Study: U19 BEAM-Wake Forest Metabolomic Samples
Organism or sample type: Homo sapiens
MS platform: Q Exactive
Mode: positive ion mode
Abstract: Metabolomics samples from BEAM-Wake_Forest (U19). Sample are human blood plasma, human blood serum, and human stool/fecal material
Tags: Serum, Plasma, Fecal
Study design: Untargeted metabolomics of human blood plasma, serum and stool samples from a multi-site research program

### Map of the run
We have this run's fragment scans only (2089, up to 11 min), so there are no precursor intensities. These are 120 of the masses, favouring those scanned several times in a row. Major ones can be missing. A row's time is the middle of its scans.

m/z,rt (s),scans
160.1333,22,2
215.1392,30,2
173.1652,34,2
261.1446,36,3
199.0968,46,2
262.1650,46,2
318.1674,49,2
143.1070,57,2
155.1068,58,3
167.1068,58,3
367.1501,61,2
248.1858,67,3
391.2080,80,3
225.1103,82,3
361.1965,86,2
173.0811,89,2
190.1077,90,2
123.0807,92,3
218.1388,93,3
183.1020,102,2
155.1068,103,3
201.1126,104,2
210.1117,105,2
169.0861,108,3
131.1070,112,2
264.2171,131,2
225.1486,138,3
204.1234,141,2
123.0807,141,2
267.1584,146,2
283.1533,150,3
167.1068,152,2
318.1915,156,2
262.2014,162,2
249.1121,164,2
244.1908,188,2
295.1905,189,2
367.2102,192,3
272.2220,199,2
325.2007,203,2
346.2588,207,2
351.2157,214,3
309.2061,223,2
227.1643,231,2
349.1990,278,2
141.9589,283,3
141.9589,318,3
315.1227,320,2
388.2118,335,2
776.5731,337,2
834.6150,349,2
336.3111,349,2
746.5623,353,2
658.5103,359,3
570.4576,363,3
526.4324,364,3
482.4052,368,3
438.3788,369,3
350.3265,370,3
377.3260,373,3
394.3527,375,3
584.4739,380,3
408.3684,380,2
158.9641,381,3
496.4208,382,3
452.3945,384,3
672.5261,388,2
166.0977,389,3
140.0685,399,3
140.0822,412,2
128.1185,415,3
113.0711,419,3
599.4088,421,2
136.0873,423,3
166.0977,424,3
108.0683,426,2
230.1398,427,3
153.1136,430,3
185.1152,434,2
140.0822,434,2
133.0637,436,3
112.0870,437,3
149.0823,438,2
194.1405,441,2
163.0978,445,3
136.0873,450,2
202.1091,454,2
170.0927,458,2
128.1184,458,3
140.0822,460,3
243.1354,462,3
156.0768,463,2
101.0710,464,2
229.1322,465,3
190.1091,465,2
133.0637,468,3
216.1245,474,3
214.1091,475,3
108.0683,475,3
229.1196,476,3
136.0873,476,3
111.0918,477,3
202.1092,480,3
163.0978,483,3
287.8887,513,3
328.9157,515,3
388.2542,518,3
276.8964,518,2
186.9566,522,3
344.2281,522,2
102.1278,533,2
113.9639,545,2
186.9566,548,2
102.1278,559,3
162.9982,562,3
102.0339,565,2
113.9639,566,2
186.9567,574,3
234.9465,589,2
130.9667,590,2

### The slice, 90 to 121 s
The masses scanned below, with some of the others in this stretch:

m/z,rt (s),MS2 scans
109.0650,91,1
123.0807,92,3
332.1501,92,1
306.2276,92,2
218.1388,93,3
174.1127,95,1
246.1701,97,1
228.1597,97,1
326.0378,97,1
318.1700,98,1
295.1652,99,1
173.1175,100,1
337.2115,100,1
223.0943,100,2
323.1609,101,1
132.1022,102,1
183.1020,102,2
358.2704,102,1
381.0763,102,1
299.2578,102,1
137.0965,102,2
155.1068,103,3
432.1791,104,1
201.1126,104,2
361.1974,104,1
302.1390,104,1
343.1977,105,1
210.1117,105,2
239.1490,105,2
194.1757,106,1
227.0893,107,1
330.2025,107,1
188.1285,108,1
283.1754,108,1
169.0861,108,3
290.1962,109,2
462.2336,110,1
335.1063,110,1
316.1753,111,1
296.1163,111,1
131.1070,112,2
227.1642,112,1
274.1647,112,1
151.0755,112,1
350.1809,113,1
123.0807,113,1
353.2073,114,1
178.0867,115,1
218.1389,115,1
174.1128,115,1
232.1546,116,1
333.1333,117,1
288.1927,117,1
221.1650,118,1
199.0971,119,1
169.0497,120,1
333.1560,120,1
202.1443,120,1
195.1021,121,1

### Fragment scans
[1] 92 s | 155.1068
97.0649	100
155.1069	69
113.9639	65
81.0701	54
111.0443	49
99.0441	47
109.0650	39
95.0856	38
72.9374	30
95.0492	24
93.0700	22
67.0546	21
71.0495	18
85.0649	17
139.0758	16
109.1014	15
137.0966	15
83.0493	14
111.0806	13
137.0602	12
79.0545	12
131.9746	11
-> Likely formula C9H14O2 ([M+H]+, ion C9H15O2+). Confidence 0.97.
Peak assignments: 67.0546: C5H7+; 71.0495: C4H7O+; 79.0545: C6H7+; 81.0701: C6H9+; 83.0493: C5H7O+; 85.0649: C5H9O+; 93.0700: C7H9+; 95.0492: C6H7O+; 95.0856: C7H11+; 97.0649: C6H9O+; 99.0441: C5H7O2+; 109.0650: C7H9O+; 109.1014: C8H13+; 111.0443: C6H7O2+; 111.0806: C7H11O+; 137.0966: C9H13O+; 139.0758: C8H11O2+; 155.1069: C9H15O2+ precursor
Ranked candidates for C9H14O2 [M+H]+: 0.06 4-methyloct-3-ene-2,7-dione, CC(=O)C=C(C)CCC(C)=O; 0.06 3-methyloct-3-ene-2,7-dione, CC(=O)CCC=C(C)C(C)=O; 0.88 not listed

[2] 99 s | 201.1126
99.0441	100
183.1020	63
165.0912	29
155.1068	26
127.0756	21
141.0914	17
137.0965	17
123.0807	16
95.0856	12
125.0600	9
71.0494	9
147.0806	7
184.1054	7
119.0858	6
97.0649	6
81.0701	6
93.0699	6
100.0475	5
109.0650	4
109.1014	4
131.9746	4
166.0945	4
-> Composition C10H17O4+; not identified further. Confidence 1.00.
Peak assignments: 71.0494: C4H7O+; 81.0701: C6H9+; 93.0699: C7H9+; 95.0856: C7H11+; 97.0649: C6H9O+; 99.0441: C5H7O2+; 109.0650: C7H9O+; 109.1014: C8H13+; 119.0858: C9H11+; 123.0807: C8H11O+; 125.0600: C7H9O2+; 127.0756: C7H11O2+; 137.0965: C9H13O+; 141.0914: C8H13O2+; 147.0806: C10H11O+; 155.1068: C9H15O2+; 165.0912: C10H13O2+; 183.1020: C10H15O3+

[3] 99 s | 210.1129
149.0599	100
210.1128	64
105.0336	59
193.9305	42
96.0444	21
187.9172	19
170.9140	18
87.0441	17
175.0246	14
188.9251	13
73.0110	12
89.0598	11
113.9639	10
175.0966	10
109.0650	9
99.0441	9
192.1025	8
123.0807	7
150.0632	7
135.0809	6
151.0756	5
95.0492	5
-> Best ion formula, uncertain: C11H16NO3+. Confidence 0.88.
Peak assignments: 87.0441: C4H7O2+; 95.0492: C6H7O+; 96.0444: C5H6NO+; 99.0441: C5H7O2+; 105.0336: C7H5O+; 109.0650: C7H9O+; 123.0807: C8H11O+; 135.0809: C9H11O+; 149.0599: C9H9O2+; 151.0756: C9H11O2+; 192.1025: C11H14NO2+; 210.1128: C11H16NO3+ precursor
Ranked candidates for C11H15NO3 [M+H]+: 0.25 N,N-bis(2-hydroxyethyl)benzamide, O=C(c1ccccc1)N(CCO)CCO; 0.75 not listed

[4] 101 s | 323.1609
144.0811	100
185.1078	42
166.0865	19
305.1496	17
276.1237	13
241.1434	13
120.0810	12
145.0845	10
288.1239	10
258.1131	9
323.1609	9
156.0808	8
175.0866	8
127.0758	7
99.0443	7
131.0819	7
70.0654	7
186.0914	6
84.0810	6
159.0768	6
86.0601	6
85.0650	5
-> Likely formula C16H22N2O5 ([M+H]+, ion C16H23N2O5+). Confidence 0.94.
Peak assignments: 70.0654: C4H8N+; 84.0810: C5H10N+; 85.0650: C5H9O+; 86.0601: C4H8NO+; 99.0443: C5H7O2+; 120.0810: C8H10N+; 127.0758: C7H11O2+; 131.0819: C5H11N2O2+; 144.0811: C10H10N+; 156.0808: C11H10N+; 159.0768: C6H11N2O3+; 166.0865: C9H12NO2+; 175.0866: C10H11N2O+; 185.1078: C12H13N2+; 186.0914: C12H12NO+; 241.1434: C13H21O4+; 258.1131: C15H16NO3+; 276.1237: C15H18NO4+; 288.1239: C16H18NO4+; 305.1496: C16H21N2O4+; 323.1609: C16H23N2O5+ precursor

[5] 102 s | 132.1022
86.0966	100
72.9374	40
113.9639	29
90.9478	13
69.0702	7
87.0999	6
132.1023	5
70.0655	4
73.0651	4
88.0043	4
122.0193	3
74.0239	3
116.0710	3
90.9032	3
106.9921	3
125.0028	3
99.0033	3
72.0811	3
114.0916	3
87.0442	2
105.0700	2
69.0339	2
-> Likely formula C6H13NO2 ([M+H]+, ion C6H14NO2+). Confidence 0.98. Likely class: Carboxylic acids and derivatives.
Peak assignments: 69.0702: C5H9+; 70.0655: C4H8N+; 73.0651: C4H9O+; 86.0966: C5H12N+; 132.1023: C6H14NO2+ precursor
Ranked candidates for C6H13NO2 [M+H]+: 0.22 Leucine, CC(C)CC(N)C(=O)O; 0.12 Isoleucine, CCC(C)C(N)C(=O)O; 0.05 Norleucine, CCCCC(N)C(=O)O; 0.61 not listed

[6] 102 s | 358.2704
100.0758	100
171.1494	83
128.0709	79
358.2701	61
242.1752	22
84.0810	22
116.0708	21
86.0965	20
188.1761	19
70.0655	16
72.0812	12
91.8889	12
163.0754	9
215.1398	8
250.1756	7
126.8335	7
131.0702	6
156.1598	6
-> Formula candidates: C18H36N3O4+, score 0.85. If right, neutral C18H35N3O4, [M+H]+. Assuming C18H36N3O4+: fragment formulas: 250.1756 C10H24N3O4+, 242.1752 C13H24NO3+, 215.1398 C10H19N2O3+, 188.1761 C9H22N3O+, 171.1494 C9H19N2O+, 163.0754 C10H11O2+, 131.0702 C6H11O3+, 128.0709 C6H10NO2+, 116.0708 C5H10NO2+, 100.0758 C5H10NO+, 86.0965 C5H12N+, 84.0810 C5H10N+, 72.0812 C4H10N+, 70.0655 C4H8N+. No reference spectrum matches.

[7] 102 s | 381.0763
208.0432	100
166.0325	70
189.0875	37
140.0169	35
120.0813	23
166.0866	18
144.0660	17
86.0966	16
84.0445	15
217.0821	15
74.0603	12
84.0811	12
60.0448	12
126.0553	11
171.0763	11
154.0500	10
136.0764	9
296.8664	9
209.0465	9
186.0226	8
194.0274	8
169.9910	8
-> By mass alone: 171.0763 C7H11N2O3+, 166.0866 C9H12NO2+, 154.0500 C7H8NO3+, 144.0660 C6H10NO3+, 136.0764 C8H10NO+, 126.0553 C6H8NO2+, 120.0813 C8H10N+, 86.0966 C5H12N+, 84.0811 C5H10N+, 84.0445 C4H6NO+, 74.0603 C3H8NO+, 60.0448 C2H6NO+. No confident formula. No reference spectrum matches.

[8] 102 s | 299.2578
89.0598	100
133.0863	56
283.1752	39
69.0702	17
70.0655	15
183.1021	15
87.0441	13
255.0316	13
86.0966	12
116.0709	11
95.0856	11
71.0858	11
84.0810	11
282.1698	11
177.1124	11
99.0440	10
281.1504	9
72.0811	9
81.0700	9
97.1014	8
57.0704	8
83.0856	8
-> By mass alone: 133.0863 C6H13O3+, 99.0440 C5H7O2+, 97.1014 C7H13+, 95.0856 C7H11+, 89.0598 C4H9O2+, 87.0441 C4H7O2+, 86.0966 C5H12N+, 84.0810 C5H10N+, 83.0856 C6H11+, 81.0700 C6H9+, 72.0811 C4H10N+, 71.0858 C5H11+, 70.0655 C4H8N+, 69.0702 C5H9+, 57.0704 C4H9+. No confident formula. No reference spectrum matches.

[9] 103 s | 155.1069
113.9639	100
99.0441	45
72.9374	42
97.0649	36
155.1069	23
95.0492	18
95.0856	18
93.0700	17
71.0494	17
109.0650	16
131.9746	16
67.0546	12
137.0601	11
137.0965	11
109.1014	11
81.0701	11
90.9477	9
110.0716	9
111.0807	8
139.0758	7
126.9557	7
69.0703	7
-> Likely formula C9H14O2 ([M+H]+, ion C9H15O2+). Confidence 0.96.
Peak assignments: 67.0546: C5H7+; 69.0703: C5H9+; 71.0494: C4H7O+; 81.0701: C6H9+; 93.0700: C7H9+; 95.0492: C6H7O+; 95.0856: C7H11+; 97.0649: C6H9O+; 99.0441: C5H7O2+; 109.0650: C7H9O+; 109.1014: C8H13+; 111.0807: C7H11O+; 137.0965: C9H13O+; 139.0758: C8H11O2+; 155.1069: C9H15O2+ precursor

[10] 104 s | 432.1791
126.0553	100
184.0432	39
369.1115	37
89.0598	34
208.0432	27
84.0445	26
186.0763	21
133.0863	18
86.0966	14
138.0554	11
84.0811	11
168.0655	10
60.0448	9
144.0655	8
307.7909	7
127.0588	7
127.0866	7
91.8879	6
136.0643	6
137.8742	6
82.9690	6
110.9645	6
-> By mass alone: 168.0655 C8H10NO3+, 144.0655 C6H10NO3+, 138.0554 C7H8NO2+, 133.0863 C6H13O3+, 127.0866 C6H11N2O+, 126.0553 C6H8NO2+, 89.0598 C4H9O2+, 86.0966 C5H12N+, 84.0811 C5H10N+, 84.0445 C4H6NO+, 60.0448 C2H6NO+. No confident formula. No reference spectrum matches.

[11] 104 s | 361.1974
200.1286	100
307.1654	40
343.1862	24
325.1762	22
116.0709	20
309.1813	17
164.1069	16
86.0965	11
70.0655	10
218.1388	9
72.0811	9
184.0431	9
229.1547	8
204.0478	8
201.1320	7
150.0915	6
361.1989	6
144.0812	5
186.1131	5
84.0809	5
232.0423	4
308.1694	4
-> Likely formula C16H28N2O7 ([M+H]+, ion C16H29N2O7+). Confidence 0.74.
Peak assignments: 70.0655: C4H8N+; 72.0811: C4H10N+; 84.0809: C5H10N+; 86.0965: C5H12N+; 116.0709: C5H10NO2+; 144.0812: C10H10N+; 150.0915: C9H12NO+; 164.1069: C10H14NO+; 186.1131: C9H16NO3+; 200.1286: C10H18NO3+; 218.1388: C10H20NO4+; 229.1547: C11H21N2O3+; 307.1654: C16H23N2O4+; 325.1762: C16H25N2O5+; 343.1862: C16H27N2O6+; 361.1989: C16H29N2O7+ precursor

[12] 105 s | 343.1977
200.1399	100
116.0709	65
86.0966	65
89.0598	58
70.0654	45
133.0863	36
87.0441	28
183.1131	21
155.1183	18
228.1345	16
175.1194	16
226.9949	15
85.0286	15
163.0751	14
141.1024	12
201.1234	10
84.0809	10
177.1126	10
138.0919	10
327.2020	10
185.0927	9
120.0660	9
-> Likely formula C15H26N4O5 ([M+H]+, ion C15H27N4O5+). Confidence 0.81.
Peak assignments: 70.0654: C4H8N+; 84.0809: C5H10N+; 85.0286: C4H5O2+; 86.0966: C5H12N+; 87.0441: C4H7O2+; 89.0598: C4H9O2+; 116.0709: C5H10NO2+; 120.0660: C4H10NO3+; 133.0863: C6H13O3+; 138.0919: C8H12NO+; 141.1024: C7H13N2O+; 155.1183: C8H15N2O+; 163.0751: C10H11O2+; 175.1194: C6H15N4O2+; 177.1126: C8H17O4+; 183.1131: C9H15N2O2+; 185.0927: C8H13N2O3+; 200.1399: C9H18N3O2+; 201.1234: C9H17N2O3+; 228.1345: C10H18N3O3+

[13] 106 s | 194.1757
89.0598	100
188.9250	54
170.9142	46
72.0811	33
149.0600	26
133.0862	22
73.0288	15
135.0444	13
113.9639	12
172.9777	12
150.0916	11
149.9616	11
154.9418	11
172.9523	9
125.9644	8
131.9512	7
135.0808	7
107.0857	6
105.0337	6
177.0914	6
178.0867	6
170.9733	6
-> No confident formula. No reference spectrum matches.

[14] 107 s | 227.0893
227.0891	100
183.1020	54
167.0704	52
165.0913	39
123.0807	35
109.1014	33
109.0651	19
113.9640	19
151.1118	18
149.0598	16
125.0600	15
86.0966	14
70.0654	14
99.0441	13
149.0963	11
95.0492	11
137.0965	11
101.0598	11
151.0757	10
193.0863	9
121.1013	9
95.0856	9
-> By mass alone: 101.0598 C5H9O2+, 99.0441 C5H7O2+, 95.0856 C7H11+, 70.0654 C4H8N+. No confident formula. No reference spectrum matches.

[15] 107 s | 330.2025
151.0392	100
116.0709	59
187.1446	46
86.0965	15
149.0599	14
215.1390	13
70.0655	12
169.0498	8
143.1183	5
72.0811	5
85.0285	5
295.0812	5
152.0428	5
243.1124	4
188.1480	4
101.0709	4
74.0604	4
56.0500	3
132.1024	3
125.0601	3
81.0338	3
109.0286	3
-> Likely formula C15H27N3O5 ([M+H]+, ion C15H28N3O5+). Confidence 0.99. Likely class: Carboxylic acids and derivatives.
Peak assignments: 70.0655: C4H8N+; 72.0811: C4H10N+; 85.0285: C4H5O2+; 86.0965: C5H12N+; 116.0709: C5H10NO2+; 143.1183: C7H15N2O+; 149.0599: C9H9O2+; 151.0392: C8H7O3+; 169.0498: C8H9O4+; 187.1446: C9H19N2O2+; 215.1390: C10H19N2O3+

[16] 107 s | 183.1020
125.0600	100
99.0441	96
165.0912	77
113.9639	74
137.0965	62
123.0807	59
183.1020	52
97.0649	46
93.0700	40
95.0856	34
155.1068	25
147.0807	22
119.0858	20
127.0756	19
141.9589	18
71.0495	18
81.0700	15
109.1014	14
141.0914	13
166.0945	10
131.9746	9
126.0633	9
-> Composition C10H15O3+; not identified further. Confidence 1.00.
Peak assignments: 71.0495: C4H7O+; 81.0700: C6H9+; 93.0700: C7H9+; 95.0856: C7H11+; 97.0649: C6H9O+; 99.0441: C5H7O2+; 109.1014: C8H13+; 119.0858: C9H11+; 123.0807: C8H11O+; 125.0600: C7H9O2+; 127.0756: C7H11O2+; 137.0965: C9H13O+; 141.0914: C8H13O2+; 147.0807: C10H11O+; 155.1068: C9H15O2+; 165.0912: C10H13O2+; 183.1020: C10H15O3+ precursor

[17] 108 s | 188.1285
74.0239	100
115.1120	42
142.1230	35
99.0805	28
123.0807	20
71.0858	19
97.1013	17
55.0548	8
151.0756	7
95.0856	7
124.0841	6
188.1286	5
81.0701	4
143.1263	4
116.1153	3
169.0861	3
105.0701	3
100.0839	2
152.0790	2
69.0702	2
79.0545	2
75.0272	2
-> [M+H]+ of C9H17NO3, probably 2-amino-4-oxononanoic acid, CCCCCC(=O)CC(N)C(=O)O. Confidence 0.70. Likely class: Carboxylic acids and derivatives.
Peak assignments: 55.0548: C4H7+; 71.0858: C5H11+ (piece *CCCCC); 74.0239: C2H4NO2+; 81.0701: C6H9+; 95.0856: C7H11+; 97.1013: C7H13+; 99.0805: C6H11O+ (piece *C(=O)CCCCC); 115.1120: C7H15O+ (piece *CC(=O)CCCCC); 123.0807: C8H11O+; 142.1230: C8H16NO+; 188.1286: C9H18NO3+ precursor
Ranked candidates for C9H17NO3 [M+H]+: 0.70 2-amino-4-oxononanoic acid, CCCCCC(=O)CC(N)C(=O)O; 0.30 not listed

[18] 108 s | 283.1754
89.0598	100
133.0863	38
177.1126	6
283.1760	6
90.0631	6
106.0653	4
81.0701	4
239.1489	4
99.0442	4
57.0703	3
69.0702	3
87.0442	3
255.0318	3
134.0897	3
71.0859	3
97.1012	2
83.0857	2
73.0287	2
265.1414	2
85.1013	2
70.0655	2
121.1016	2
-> Tentative: Hexaethylene glycol (C12H26O7, [M+H]+), OCCOCCOCCOCCOCCOCCO, or a close isomer.
Peak assignments: 87.0442: C4H7O2+; 89.0598: C4H9O2+; 133.0863: C6H13O3+; 177.1126: C8H17O4+; 239.1489: C10H23O6+; 283.1760: C12H27O7+ precursor

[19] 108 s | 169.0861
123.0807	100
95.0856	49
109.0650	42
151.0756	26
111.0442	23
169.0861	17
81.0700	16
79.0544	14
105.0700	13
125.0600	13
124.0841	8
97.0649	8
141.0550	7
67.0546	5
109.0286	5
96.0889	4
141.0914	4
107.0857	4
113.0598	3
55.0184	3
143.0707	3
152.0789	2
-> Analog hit: Terrein | CCCC1CC(=O)C(=O)C1=O | [M+H]+ | delta +14.0157 | +CH2. So [M+H]+ of C9H12O3. Reads as one more CH2 (methylated form or homolog). The formula is firmer than the structure.
Peak assignments: 55.0184: C3H3O+; 67.0546: C5H7+; 79.0544: C6H7+; 81.0700: C6H9+; 95.0856: C7H11+; 97.0649: C6H9O+; 105.0700: C8H9+; 107.0857: C8H11+; 109.0286: C6H5O2+; 109.0650: C7H9O+; 111.0442: C6H7O2+; 123.0807: C8H11O+; 125.0600: C7H9O2+; 141.0914: C8H13O2+; 151.0756: C9H11O2+; 169.0861: C9H13O3+ precursor

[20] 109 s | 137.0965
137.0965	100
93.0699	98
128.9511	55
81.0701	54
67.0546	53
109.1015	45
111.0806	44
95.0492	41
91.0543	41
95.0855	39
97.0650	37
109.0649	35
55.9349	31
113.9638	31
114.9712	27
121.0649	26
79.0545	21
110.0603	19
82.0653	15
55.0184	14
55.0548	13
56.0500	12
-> This mass peaks at the same time as that of scan 1, and together they fit one molecule, C9H14O2, as [M+H]+ there and [M+H-H2O]+ here. That would make the ion C9H13O+.
Peak assignments: 55.0184: C3H3O+; 55.0548: C4H7+; 67.0546: C5H7+; 79.0545: C6H7+; 81.0701: C6H9+; 91.0543: C7H7+; 93.0699: C7H9+; 95.0492: C6H7O+; 95.0855: C7H11+; 97.0650: C6H9O+; 109.0649: C7H9O+; 109.1015: C8H13+; 111.0806: C7H11O+; 121.0649: C8H9O+; 137.0965: C9H13O+ precursor

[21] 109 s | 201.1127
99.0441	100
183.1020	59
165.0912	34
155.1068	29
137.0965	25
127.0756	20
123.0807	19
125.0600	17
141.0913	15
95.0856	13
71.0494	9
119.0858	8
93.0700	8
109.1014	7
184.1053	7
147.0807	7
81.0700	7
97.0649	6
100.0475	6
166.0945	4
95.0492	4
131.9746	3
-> Composition C10H17O4+; not identified further. Confidence 1.00.
Peak assignments: 71.0494: C4H7O+; 81.0700: C6H9+; 93.0700: C7H9+; 95.0856: C7H11+; 97.0649: C6H9O+; 99.0441: C5H7O2+; 109.1014: C8H13+; 119.0858: C9H11+; 123.0807: C8H11O+; 125.0600: C7H9O2+; 127.0756: C7H11O2+; 137.0965: C9H13O+; 141.0913: C8H13O2+; 147.0807: C10H11O+; 155.1068: C9H15O2+; 165.0912: C10H13O2+; 183.1020: C10H15O3+

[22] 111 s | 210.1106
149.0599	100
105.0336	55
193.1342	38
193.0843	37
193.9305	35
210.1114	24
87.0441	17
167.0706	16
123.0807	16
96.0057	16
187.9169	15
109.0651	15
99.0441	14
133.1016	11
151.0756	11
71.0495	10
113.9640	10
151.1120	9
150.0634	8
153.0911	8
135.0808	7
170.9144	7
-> Composition C11H16NO3+; not identified further. Confidence 0.91.
Peak assignments: 71.0495: C4H7O+; 87.0441: C4H7O2+; 99.0441: C5H7O2+; 105.0336: C7H5O+; 109.0651: C7H9O+; 123.0807: C8H11O+; 133.1016: C10H13+; 135.0808: C9H11O+; 149.0599: C9H9O2+; 151.0756: C9H11O2+; 151.1120: C10H15O+; 153.0911: C9H13O2+; 167.0706: C9H11O3+; 210.1114: C11H16NO3+ precursor

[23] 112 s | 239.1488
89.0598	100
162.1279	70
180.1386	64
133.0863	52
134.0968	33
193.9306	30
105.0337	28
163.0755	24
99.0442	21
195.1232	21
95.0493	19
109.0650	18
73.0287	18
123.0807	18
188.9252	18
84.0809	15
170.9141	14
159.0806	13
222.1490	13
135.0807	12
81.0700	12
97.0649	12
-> By mass alone: 134.0968 C9H12N+, 133.0863 C6H13O3+, 89.0598 C4H9O2+, 84.0809 C5H10N+. No confident formula. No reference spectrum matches.

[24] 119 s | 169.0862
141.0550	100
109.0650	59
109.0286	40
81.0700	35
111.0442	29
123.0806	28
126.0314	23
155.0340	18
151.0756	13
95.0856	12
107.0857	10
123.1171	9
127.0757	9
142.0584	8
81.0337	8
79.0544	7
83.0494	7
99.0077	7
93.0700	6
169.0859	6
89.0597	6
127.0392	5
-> Composition C9H13O3+; not identified further. Confidence 1.00.
Peak assignments: 79.0544: C6H7+; 81.0337: C5H5O+; 81.0700: C6H9+; 83.0494: C5H7O+; 89.0597: C4H9O2+; 93.0700: C7H9+; 95.0856: C7H11+; 99.0077: C4H3O3+; 107.0857: C8H11+; 109.0286: C6H5O2+; 109.0650: C7H9O+; 111.0442: C6H7O2+; 123.0806: C8H11O+; 126.0314: C6H6O3+•; 127.0392: C6H7O3+; 127.0757: C7H11O2+; 141.0550: C7H9O3+; 151.0756: C9H11O2+; 169.0859: C9H13O3+ precursor

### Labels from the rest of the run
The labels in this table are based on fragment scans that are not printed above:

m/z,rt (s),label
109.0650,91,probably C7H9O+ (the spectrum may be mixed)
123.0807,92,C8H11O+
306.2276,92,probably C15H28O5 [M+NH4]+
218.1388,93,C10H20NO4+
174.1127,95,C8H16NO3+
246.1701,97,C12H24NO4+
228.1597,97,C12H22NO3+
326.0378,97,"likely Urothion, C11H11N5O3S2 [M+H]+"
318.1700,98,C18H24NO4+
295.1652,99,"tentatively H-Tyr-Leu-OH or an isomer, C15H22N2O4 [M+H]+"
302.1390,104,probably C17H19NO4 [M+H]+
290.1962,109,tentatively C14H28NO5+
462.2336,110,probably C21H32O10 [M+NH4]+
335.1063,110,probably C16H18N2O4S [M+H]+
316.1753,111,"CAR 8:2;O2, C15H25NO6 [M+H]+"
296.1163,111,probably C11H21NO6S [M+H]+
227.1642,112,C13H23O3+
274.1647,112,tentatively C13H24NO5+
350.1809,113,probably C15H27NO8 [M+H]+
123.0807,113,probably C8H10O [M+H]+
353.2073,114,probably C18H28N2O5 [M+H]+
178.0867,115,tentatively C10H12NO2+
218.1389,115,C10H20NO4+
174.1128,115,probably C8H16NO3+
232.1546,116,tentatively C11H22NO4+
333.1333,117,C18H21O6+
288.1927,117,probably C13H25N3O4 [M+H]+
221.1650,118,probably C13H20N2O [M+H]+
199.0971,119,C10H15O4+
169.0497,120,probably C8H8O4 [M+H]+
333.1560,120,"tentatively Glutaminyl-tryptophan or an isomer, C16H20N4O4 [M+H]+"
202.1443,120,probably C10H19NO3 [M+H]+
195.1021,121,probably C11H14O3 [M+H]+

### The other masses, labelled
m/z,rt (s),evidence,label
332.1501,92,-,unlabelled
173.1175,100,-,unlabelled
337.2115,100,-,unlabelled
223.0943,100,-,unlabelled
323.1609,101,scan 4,probably C16H22N2O5 [M+H]+
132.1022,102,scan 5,probably C6H13NO2 [M+H]+
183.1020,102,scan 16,C10H15O3+
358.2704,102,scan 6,unlabelled
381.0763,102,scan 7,unlabelled
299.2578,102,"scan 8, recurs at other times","unlabelled (perhaps background, or a peak's tail)"
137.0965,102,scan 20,C9H13O+
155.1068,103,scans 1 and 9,probably C9H14O2 [M+H]+
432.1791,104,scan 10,unlabelled
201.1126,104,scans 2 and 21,C10H17O4+
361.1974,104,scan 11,probably C16H28N2O7 [M+H]+
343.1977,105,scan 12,probably C15H26N4O5 [M+H]+
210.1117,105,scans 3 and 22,tentatively C11H16NO3+
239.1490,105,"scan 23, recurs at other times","unlabelled (perhaps background, or a peak's tail)"
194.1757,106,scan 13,unlabelled
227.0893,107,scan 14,unlabelled
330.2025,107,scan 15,probably C15H27N3O5 [M+H]+
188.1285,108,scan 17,"likely 2-amino-4-oxononanoic acid, C9H17NO3 [M+H]+"
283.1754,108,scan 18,"tentatively Hexaethylene glycol or an isomer, C12H26O7 [M+H]+, usually a lab contaminant"
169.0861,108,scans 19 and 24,probably C9H12O3 [M+H]+
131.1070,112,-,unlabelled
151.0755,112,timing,probably [M+H-H2O]+ of the molecule that gives 169.0861 (C9H12O3)

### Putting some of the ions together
- At 108 s, 2 masses probably come from one molecule, C9H12O3: 169.0861 [M+H]+ and 151.0755 [M+H-H2O]+.